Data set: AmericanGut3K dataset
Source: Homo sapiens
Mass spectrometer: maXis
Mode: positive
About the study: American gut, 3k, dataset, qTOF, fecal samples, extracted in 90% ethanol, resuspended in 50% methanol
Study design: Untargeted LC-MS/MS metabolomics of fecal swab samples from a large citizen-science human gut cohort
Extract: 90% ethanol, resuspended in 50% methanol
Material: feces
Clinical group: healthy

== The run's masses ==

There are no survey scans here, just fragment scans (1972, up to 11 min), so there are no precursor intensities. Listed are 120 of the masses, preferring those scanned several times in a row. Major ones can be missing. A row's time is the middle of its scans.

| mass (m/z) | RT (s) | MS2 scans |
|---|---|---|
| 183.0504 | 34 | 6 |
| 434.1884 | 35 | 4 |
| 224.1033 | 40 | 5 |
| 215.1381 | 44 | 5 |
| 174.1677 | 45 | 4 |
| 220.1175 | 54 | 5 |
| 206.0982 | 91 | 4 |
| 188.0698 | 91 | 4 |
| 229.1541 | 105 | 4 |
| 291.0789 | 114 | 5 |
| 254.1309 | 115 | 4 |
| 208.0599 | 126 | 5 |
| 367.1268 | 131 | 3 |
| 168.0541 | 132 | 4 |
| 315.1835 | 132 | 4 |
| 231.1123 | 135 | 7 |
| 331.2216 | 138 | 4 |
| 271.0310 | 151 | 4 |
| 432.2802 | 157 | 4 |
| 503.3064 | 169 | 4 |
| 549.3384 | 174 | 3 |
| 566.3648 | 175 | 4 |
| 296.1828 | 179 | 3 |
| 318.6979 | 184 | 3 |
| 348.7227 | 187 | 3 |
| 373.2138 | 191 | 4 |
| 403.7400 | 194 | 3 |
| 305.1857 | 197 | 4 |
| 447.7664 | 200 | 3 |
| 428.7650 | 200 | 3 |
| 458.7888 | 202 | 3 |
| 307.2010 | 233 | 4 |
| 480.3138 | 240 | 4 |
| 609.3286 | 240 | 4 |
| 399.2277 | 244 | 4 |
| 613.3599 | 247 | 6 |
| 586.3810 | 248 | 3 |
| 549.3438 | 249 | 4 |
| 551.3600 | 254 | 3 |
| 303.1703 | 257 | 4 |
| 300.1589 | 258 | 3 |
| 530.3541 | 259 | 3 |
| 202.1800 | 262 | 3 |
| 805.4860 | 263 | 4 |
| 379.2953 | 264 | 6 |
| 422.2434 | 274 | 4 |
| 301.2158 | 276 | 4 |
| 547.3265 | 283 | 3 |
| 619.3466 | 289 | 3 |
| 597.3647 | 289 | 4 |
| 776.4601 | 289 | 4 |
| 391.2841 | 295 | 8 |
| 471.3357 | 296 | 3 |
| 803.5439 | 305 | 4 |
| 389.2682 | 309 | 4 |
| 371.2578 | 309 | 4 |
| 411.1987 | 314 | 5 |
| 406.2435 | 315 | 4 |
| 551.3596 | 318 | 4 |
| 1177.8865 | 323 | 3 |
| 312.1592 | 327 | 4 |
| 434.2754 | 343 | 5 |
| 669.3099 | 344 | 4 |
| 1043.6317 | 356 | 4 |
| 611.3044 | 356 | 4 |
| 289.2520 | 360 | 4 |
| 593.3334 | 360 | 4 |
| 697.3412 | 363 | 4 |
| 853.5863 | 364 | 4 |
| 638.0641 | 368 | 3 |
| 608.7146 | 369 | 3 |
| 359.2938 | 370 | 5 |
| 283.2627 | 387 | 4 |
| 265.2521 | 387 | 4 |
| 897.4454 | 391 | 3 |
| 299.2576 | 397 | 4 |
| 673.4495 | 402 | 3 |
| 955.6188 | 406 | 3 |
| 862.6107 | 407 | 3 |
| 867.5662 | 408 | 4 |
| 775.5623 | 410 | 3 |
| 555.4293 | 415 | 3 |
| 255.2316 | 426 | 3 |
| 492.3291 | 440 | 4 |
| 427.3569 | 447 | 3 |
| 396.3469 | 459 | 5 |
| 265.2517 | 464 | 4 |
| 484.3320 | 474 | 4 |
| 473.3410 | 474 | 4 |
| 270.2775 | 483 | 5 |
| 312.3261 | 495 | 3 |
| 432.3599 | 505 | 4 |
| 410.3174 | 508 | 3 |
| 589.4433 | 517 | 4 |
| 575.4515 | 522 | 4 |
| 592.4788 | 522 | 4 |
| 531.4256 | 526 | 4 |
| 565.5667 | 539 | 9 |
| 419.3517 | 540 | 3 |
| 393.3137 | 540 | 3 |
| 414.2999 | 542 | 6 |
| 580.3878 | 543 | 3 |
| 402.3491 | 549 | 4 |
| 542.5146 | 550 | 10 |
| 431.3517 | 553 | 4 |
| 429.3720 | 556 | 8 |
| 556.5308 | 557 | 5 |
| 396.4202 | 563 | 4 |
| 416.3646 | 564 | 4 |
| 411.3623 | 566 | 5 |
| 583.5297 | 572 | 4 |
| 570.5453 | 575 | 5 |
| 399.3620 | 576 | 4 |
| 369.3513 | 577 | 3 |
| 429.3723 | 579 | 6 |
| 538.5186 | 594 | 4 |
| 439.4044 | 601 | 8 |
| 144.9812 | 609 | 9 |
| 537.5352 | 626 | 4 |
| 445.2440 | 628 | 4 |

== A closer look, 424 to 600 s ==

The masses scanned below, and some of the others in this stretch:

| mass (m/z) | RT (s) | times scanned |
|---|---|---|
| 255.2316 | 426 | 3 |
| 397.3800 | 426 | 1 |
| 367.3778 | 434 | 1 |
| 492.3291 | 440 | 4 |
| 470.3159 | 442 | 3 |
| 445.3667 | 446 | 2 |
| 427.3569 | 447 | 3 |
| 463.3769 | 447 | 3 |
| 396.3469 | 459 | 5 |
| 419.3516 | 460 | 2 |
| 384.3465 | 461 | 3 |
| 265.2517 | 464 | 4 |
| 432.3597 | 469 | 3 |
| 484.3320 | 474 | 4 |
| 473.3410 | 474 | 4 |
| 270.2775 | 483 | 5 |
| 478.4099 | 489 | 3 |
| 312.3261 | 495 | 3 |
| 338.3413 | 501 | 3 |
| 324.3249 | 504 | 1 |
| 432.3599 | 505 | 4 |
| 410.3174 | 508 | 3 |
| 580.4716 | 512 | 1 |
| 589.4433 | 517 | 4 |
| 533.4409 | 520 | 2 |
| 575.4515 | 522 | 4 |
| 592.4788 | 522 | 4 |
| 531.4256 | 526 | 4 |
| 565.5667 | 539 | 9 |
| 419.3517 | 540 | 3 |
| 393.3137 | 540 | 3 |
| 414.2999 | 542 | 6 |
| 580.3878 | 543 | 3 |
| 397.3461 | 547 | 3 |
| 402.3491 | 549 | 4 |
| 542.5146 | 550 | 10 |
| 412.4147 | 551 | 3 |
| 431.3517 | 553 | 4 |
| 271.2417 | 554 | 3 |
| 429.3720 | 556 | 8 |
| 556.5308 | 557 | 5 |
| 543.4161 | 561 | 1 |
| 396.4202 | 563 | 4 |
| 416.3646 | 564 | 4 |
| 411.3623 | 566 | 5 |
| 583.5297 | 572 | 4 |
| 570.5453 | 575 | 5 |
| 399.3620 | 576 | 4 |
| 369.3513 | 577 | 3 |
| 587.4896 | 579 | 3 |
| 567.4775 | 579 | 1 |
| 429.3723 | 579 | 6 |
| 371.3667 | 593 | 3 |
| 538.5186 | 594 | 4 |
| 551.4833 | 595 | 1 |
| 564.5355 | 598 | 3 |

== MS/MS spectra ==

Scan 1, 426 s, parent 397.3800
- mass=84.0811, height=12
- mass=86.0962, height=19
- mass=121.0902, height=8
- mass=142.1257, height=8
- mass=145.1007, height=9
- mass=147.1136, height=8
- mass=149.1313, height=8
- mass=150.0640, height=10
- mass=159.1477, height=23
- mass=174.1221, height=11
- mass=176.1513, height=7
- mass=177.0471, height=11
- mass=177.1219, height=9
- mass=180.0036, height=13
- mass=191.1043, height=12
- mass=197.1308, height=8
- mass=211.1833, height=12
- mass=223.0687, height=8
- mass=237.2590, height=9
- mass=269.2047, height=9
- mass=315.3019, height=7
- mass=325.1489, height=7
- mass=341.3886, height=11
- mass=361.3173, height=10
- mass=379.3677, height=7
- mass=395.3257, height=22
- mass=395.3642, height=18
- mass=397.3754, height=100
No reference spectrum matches. No formula scored well. Neutral losses: H2O to 379.3677. Small ions: 149.1313 C11H17+, 145.1007 C11H13+, 86.0962 C5H12N+, 84.0811 C5H10N+.

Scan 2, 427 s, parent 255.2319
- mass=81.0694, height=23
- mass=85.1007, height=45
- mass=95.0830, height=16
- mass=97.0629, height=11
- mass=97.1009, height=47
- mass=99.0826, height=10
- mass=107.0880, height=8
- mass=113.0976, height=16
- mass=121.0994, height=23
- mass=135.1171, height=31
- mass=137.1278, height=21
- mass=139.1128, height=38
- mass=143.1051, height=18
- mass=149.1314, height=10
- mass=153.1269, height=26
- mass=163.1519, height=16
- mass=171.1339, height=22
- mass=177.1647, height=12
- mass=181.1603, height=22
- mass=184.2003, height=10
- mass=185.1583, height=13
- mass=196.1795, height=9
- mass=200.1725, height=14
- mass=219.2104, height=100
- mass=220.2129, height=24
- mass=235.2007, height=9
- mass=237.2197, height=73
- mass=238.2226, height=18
Ion formula C16H31O2+; adduct and structure open.
Fragment ions:
81.0694 C6H9+
85.1007 C6H13+
97.1009 C7H13+
135.1171 C10H15+
153.1269 C10H17O+
219.2104 C16H27+
237.2197 C16H29O+

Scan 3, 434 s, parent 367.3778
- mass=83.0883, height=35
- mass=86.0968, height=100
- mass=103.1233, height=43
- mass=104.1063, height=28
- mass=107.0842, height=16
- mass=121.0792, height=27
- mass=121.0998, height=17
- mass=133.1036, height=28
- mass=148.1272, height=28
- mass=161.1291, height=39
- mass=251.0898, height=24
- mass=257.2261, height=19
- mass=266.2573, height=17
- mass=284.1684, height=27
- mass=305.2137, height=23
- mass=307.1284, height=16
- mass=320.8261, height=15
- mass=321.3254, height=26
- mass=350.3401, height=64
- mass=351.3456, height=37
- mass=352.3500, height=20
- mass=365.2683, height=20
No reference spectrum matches. No formula scored well. Small ions: 104.1063 C5H14NO+, 103.1233 C5H15N2+, 86.0968 C5H12N+.

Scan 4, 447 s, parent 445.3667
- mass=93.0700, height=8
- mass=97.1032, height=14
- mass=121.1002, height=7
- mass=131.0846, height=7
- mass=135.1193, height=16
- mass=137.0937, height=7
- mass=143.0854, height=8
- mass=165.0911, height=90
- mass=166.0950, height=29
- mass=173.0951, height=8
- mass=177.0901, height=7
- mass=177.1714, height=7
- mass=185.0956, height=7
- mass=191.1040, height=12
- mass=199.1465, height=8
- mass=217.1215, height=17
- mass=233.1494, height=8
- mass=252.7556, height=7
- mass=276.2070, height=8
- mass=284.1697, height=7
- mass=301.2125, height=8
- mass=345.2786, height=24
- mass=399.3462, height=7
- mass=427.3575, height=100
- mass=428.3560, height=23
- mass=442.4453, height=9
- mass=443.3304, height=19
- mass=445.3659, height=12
Ion formula C29H49O3+; adduct and structure open. Likely class: Prenol lipids.
Fragment ions:
93.0700 C7H9+
121.1002 C9H13+
131.0846 C10H11+
143.0854 C11H11+
165.0911 C10H13O2+
173.0951 C12H13O+
177.0901 C11H13O2+
185.0956 C13H13O+
217.1215 C14H17O2+
345.2786 C23H37O2+
427.3575 C29H47O2+
445.3659 precursor

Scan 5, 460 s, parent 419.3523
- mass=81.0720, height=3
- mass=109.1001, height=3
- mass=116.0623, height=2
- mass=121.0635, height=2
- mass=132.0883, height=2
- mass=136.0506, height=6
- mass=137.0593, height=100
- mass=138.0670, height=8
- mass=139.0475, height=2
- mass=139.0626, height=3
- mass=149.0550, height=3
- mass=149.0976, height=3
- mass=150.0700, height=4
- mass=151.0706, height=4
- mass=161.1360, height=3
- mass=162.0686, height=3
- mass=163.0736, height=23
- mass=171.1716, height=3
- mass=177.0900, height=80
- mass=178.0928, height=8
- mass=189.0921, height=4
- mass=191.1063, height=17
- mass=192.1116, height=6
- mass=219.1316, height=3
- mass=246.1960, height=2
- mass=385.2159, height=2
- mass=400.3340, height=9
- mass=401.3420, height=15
C27H47O3+; most likely C27H46O3 as [M+H]+. No structure assigned.
Fragment ions:
137.0593 C8H9O2+
177.0900 C11H13O2+
191.1063 C12H15O2+
401.3420 C27H45O2+
Candidates for C27H46O3 [M+H]+, with the chance of each:
Cc1cc(O)cc2c1OC(C)(CCCC(C)CCCC(C)CCCC(C)CO)CC2: 49%
something else: 51%

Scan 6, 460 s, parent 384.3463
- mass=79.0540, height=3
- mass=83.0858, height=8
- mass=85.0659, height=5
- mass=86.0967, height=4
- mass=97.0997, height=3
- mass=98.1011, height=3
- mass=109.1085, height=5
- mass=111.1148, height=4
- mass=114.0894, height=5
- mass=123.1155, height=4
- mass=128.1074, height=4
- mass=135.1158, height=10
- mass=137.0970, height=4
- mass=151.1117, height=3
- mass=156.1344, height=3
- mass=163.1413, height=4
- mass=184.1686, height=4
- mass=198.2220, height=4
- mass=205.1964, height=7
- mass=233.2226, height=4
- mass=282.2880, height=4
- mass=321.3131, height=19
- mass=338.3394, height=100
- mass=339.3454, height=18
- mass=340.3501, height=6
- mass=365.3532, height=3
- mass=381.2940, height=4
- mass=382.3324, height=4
Ion formula C23H46NO3+; adduct and structure open.
Fragment ions:
83.0858 C6H11+
86.0967 C5H12N+
135.1158 C10H15+
321.3131 C22H41O+
338.3394 C22H44NO+

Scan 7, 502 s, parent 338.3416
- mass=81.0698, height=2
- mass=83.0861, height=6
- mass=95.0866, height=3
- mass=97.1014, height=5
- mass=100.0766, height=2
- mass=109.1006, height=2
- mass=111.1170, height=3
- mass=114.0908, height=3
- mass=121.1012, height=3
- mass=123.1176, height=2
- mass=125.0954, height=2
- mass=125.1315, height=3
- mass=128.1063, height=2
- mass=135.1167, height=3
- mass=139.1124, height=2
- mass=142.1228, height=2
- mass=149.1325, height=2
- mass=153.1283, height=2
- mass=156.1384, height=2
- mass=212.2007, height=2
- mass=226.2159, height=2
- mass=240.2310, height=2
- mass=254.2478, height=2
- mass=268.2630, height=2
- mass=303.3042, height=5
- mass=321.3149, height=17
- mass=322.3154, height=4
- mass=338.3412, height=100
[M+H]+ of FA 22:1 amide, C22H43NO; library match, given at the level the spectrum supports.
Fragment ions:
81.0698 C6H9+
83.0861 C6H11+
97.1014 C7H13+
109.1006 C8H13+
111.1170 C8H15+
114.0908 C6H12NO+
121.1012 C9H13+
125.0954 C8H13O+
125.1315 C9H17+
128.1063 C7H14NO+
135.1167 C10H15+
142.1228 C8H16NO+
149.1325 C11H17+
156.1384 C9H18NO+
212.2007 C13H26NO+
226.2159 C14H28NO+
240.2310 C15H30NO+
254.2478 C16H32NO+
268.2630 C17H34NO+
303.3042 C22H39+
321.3149 C22H41O+
338.3412 precursor

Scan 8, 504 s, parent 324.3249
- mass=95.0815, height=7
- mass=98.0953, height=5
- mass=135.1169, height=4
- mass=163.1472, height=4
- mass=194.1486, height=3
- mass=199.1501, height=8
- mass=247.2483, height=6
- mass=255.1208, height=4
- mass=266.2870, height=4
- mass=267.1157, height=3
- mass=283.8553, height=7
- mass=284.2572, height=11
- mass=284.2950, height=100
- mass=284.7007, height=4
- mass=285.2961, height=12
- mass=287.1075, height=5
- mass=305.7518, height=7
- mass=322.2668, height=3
Ion formula probably C21H42NO+. This scan alone may not settle the call.
Fragment ions:
98.0953 C6H12N+
163.1472 C12H19+
284.2950 C18H38NO+

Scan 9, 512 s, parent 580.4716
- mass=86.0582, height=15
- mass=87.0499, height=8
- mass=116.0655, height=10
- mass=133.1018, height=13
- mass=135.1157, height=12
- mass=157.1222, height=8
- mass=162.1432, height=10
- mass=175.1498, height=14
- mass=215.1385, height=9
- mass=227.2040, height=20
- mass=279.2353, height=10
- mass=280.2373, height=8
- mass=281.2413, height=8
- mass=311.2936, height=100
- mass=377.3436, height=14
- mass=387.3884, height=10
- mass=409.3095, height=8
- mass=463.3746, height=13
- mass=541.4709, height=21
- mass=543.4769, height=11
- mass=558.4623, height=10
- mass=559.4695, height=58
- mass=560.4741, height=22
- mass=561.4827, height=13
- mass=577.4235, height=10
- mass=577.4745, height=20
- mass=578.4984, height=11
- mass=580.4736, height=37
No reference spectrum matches. No formula scored well. Small ions: 157.1222 C9H17O2+, 135.1157 C10H15+.

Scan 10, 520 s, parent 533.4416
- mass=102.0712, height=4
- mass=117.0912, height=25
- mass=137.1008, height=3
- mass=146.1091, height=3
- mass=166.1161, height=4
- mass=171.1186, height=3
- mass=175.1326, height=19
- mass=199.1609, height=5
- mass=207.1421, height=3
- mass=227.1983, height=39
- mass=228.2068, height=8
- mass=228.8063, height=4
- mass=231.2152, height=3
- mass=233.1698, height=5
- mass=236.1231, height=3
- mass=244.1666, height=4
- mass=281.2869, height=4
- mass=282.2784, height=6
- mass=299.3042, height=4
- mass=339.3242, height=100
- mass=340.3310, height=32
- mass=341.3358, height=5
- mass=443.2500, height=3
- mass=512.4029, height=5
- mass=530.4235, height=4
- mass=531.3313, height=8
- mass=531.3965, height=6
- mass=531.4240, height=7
C30H61O7+; most likely C30H60O7 as [M+H]+. No structure assigned.
Fragment ions:
117.0912 C6H13O2+
175.1326 C9H19O3+
339.3242 C22H43O2+
Candidates for C30H60O7 [M+H]+, with the chance of each:
CCCCCCCCCCCCCCCCCCCC(=O)OCCOCCOCCOCCOCCO (in silico): 15%
something else: 85%

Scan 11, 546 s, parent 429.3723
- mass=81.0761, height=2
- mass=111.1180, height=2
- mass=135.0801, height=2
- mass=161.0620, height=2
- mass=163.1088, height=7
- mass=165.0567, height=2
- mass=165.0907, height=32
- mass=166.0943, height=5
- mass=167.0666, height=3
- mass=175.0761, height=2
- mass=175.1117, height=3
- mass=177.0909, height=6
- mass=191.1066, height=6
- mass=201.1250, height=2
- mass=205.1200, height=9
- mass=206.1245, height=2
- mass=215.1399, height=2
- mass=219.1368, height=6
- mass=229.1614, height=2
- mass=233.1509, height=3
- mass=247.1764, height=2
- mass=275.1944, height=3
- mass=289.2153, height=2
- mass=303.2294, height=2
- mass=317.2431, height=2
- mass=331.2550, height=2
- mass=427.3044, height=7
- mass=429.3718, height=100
Ion formula C29H49O2+; adduct and structure open.
Fragment ions:
135.0801 C9H11O+
165.0907 C10H13O2+
175.1117 C12H15O+
177.0909 C11H13O2+
191.1066 C12H15O2+
219.1368 C14H19O2+
289.2153 C19H29O2+
429.3718 precursor

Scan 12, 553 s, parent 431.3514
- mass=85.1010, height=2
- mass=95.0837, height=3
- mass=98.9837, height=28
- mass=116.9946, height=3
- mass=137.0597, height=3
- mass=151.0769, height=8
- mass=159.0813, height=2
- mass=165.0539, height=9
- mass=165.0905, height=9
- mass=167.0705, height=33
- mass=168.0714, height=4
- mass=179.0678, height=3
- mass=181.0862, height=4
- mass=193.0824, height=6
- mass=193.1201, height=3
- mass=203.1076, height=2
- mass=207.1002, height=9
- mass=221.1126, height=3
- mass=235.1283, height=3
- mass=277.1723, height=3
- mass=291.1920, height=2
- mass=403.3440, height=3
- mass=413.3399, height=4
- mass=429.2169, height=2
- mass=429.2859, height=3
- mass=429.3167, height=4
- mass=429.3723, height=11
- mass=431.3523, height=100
Ion formula C28H47O3+; adduct and structure open.
Fragment ions:
85.1010 C6H13+
137.0597 C8H9O2+
165.0539 C9H9O3+
165.0905 C10H13O2+
167.0705 C9H11O3+
181.0862 C10H13O3+
207.1002 C12H15O3+
413.3399 C28H45O2+
431.3523 precursor

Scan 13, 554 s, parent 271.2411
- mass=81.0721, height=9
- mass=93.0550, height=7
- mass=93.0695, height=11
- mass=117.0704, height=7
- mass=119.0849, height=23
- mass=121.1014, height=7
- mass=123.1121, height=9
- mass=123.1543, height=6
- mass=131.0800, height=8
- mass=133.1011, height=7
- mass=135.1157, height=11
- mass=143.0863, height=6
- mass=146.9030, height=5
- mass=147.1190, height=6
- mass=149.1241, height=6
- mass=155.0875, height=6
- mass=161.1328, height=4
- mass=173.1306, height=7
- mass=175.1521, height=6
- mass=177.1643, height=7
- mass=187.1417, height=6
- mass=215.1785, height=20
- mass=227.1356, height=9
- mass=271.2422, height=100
Ion formula C20H31+; adduct and structure open.
Fragment ions:
93.0695 C7H9+
117.0704 C9H9+
119.0849 C9H11+
121.1014 C9H13+
133.1011 C10H13+
135.1157 C10H15+
161.1328 C12H17+
177.1643 C13H21+
215.1785 C16H23+
271.2422 precursor

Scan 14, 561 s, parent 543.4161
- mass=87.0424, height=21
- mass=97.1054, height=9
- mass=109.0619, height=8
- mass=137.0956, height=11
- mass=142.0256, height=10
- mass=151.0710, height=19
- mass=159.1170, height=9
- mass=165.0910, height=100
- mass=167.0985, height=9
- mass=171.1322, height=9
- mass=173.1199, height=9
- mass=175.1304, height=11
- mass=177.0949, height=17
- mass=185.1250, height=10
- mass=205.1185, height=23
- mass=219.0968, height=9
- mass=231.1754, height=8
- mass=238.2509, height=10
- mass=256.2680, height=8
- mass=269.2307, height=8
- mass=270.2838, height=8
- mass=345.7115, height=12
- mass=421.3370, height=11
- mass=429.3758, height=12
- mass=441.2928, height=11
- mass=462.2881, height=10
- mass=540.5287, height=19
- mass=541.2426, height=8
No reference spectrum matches. No formula scored well. Small ions: 159.1170 C12H15+, 137.0956 C9H13O+.

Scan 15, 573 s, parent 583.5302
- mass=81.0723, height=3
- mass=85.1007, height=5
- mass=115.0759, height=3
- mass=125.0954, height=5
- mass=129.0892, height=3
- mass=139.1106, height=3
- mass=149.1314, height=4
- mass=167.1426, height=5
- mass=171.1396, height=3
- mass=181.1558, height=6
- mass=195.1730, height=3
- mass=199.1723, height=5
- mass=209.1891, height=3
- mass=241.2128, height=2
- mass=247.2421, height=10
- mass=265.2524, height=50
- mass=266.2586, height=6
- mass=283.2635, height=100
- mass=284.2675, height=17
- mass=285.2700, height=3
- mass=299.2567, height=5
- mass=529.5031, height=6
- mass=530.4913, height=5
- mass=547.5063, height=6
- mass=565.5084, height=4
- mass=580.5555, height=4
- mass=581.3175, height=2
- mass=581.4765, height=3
Ion formula C36H71O5+; adduct and structure open.
Fragment ions:
85.1007 C6H13+
125.0954 C8H13O+
149.1314 C11H17+
167.1426 C11H19O+
247.2421 C18H31+
265.2524 C18H33O+
283.2635 C18H35O2+
299.2567 C18H35O3+
547.5063 C36H67O3+

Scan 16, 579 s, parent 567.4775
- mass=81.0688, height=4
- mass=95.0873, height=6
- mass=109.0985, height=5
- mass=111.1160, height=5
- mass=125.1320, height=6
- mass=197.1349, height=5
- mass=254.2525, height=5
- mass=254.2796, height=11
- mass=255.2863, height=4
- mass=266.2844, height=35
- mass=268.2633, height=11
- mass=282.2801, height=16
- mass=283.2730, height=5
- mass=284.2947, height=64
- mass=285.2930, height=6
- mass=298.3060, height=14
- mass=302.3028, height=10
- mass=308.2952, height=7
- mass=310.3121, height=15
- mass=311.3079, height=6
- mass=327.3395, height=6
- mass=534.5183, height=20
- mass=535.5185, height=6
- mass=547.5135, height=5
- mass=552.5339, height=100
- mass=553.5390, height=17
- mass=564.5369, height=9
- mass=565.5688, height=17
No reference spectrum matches. No formula scored well. Small ions: 125.1320 C9H17+, 111.1160 C8H15+.

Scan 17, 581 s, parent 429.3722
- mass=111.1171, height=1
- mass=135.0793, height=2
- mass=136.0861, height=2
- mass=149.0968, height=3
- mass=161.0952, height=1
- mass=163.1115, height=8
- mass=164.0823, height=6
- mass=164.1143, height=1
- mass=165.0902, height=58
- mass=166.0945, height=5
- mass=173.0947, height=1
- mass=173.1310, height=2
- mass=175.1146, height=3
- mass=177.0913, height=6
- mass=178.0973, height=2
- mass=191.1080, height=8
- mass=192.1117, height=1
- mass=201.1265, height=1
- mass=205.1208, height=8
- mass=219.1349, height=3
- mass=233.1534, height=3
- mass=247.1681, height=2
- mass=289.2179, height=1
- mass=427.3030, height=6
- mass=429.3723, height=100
Ion formula C29H49O2+; adduct and structure open. Likely class: Prenol lipids.
Fragment ions:
163.1115 C11H15O+
165.0902 C10H13O2+
177.0913 C11H13O2+
205.1208 C13H17O2+
233.1534 C15H21O2+
429.3723 precursor
Candidates, with the chance of each:
Cc1c(C)c2c(c(C)c1O)C=CC(C)(CCCC(C)CCCC(C)CCCC(C)C)O2 as [M+H]+: 12%
Tocopherylquinone, CC1=C(C)C(=O)C(CCC(C)(O)CCCC(C)CCCC(C)CCCC(C)C)=C(C)C1=O as [M+H-H2O]+: 9%
Cc1c(C)c2c(c(C)c1O)CCC(C)(CCCC(C)CCCC(C)CCCC(C)(C)O)O2 as [M+H-H2O]+: 4%
13-hydroxy-alpha-tocopherol, Cc1c(C)c2c(c(C)c1O)CCC(C)(CCCC(C)CCCC(C)CCCC(C)CO)O2 as [M+H-H2O]+: 3%
something else: 72%

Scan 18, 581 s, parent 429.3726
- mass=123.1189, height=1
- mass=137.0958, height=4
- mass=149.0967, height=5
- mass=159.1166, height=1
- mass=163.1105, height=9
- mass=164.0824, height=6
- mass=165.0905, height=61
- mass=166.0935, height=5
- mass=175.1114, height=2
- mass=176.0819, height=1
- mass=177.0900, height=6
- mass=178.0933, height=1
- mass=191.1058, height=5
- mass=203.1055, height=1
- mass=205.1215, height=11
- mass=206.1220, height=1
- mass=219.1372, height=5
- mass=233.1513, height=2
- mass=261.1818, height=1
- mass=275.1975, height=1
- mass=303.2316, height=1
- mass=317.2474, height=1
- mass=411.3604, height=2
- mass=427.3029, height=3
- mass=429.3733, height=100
Ion formula C29H49O2+; adduct and structure open. Likely class: Prenol lipids.
Fragment ions:
137.0958 C9H13O+
149.0967 C10H13O+
163.1105 C11H15O+
164.0824 C10H12O2+•
165.0905 C10H13O2+
177.0900 C11H13O2+
191.1058 C12H15O2+
205.1215 C13H17O2+
219.1372 C14H19O2+
429.3733 precursor

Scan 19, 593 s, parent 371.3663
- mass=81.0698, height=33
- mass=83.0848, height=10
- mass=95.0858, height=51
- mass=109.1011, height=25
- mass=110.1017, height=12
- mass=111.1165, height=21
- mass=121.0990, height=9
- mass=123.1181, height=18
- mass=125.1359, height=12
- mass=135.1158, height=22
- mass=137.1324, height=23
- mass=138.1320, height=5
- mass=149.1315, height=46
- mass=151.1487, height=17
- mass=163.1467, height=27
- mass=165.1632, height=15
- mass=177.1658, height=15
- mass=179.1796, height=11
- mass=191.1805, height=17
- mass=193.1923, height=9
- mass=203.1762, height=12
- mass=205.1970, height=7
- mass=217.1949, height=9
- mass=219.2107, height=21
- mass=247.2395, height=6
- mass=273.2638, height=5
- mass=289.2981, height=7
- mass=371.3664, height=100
Ion formula C27H47+; adduct and structure open. Likely class: Steroids and steroid derivatives.
Fragment ions:
81.0698 C6H9+
83.0848 C6H11+
95.0858 C7H11+
109.1011 C8H13+
111.1165 C8H15+
135.1158 C10H15+
137.1324 C10H17+
149.1315 C11H17+
165.1632 C12H21+
179.1796 C13H23+
217.1949 C16H25+
219.2107 C16H27+
371.3664 precursor

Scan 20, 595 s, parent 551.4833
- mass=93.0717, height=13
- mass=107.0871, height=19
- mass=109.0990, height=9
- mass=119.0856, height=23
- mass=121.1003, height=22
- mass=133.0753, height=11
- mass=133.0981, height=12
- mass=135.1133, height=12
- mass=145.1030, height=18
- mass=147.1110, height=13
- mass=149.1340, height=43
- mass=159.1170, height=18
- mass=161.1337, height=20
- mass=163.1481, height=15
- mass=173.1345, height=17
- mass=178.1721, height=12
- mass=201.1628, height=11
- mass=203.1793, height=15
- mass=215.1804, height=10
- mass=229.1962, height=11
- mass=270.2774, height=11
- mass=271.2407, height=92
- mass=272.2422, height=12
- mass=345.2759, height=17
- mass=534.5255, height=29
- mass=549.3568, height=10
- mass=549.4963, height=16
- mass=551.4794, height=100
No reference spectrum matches. No formula scored well. Small ions: 163.1481 C12H19+, 159.1170 C12H15+, 133.0753 C8H9N2+, 121.1003 C9H13+, 119.0856 C9H11+.

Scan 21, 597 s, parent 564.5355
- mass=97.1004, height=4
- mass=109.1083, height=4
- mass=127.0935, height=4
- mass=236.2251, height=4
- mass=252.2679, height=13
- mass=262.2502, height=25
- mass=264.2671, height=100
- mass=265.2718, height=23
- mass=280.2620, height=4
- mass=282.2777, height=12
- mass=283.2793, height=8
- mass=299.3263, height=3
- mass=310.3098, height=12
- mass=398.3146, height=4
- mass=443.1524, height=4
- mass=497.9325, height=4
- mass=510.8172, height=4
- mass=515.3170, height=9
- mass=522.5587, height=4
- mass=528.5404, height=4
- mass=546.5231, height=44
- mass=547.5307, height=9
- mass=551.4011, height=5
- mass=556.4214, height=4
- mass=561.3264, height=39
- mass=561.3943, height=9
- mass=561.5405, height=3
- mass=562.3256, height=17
ceramide; Cer 18:1;O2/18:1; C36H69NO3; [M+H]+.
Fragment ions:
97.1004 C7H13+
252.2679 C17H34N+
264.2671 C18H34N+
280.2620 C18H34NO+
282.2777 C18H36NO+
310.3098 C20H40NO+
546.5231 C36H68NO2+

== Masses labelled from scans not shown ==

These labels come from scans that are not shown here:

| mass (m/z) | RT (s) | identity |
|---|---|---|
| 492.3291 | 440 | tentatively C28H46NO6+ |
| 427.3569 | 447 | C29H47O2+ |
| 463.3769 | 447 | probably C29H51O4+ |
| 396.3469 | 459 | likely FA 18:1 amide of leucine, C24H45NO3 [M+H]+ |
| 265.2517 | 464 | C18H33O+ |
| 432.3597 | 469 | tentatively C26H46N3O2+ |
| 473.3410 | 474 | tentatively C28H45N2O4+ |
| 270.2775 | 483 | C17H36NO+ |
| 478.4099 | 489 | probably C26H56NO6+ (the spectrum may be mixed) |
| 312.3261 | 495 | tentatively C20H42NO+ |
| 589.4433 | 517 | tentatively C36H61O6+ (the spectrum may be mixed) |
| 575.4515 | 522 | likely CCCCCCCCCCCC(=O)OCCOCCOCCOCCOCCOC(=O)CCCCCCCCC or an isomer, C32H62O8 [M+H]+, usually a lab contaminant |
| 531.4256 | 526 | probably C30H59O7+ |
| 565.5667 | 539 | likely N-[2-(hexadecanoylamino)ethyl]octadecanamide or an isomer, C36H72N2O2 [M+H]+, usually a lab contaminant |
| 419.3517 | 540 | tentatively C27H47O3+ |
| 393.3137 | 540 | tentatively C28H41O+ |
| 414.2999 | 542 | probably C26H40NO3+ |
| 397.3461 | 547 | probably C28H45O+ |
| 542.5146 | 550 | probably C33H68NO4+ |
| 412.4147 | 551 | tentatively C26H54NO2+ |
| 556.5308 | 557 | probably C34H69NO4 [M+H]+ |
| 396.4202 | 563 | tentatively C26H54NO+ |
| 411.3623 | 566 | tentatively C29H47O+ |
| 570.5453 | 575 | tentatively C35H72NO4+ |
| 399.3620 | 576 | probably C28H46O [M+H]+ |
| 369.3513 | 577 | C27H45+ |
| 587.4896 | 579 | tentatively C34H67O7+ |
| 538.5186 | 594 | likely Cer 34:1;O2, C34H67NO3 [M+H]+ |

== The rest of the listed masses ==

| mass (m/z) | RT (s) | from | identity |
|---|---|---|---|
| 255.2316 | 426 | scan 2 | C16H31O2+ |
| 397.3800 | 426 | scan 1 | not assigned |
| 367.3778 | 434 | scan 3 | not assigned |
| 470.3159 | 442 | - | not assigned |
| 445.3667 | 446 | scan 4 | C29H49O3+ |
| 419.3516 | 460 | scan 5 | probably C27H46O3 [M+H]+ |
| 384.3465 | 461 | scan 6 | C23H46NO3+ |
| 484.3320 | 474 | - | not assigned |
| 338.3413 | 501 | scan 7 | putatively FA 22:1 amide, C22H43NO [M+H]+, usually a lab contaminant |
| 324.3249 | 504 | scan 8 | tentatively C21H42NO+ |
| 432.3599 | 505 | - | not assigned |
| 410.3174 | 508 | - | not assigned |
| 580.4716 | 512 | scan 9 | not assigned |
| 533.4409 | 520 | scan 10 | probably C30H60O7 [M+H]+ |
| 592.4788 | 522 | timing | probably [M+NH4]+ of the molecule that gives 575.4515 (C32H62O8), usually a lab contaminant |
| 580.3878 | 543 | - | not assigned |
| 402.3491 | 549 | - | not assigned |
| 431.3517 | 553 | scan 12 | C28H47O3+ |
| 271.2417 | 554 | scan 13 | C20H31+ |
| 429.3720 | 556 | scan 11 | C29H49O2+ |
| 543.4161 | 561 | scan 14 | not assigned |
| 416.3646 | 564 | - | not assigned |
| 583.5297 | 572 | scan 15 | C36H71O5+ |
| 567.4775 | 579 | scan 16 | not assigned |
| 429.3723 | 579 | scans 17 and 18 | C29H49O2+ |
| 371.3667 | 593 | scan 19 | C27H47+ |
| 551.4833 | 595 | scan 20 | not assigned |
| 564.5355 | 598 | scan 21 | Cer 18:1;O2/18:1, C36H69NO3 [M+H]+ |

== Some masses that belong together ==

- At 522 s, 2 masses probably come from one molecule, likely CCCCCCCCCCCC(=O)OCCOCCOCCOCCOCCOC(=O)CCCCCCCCC or an isomer (C32H62O8), usually a lab contaminant: 575.4515 [M+H]+ and 592.4788 [M+NH4]+.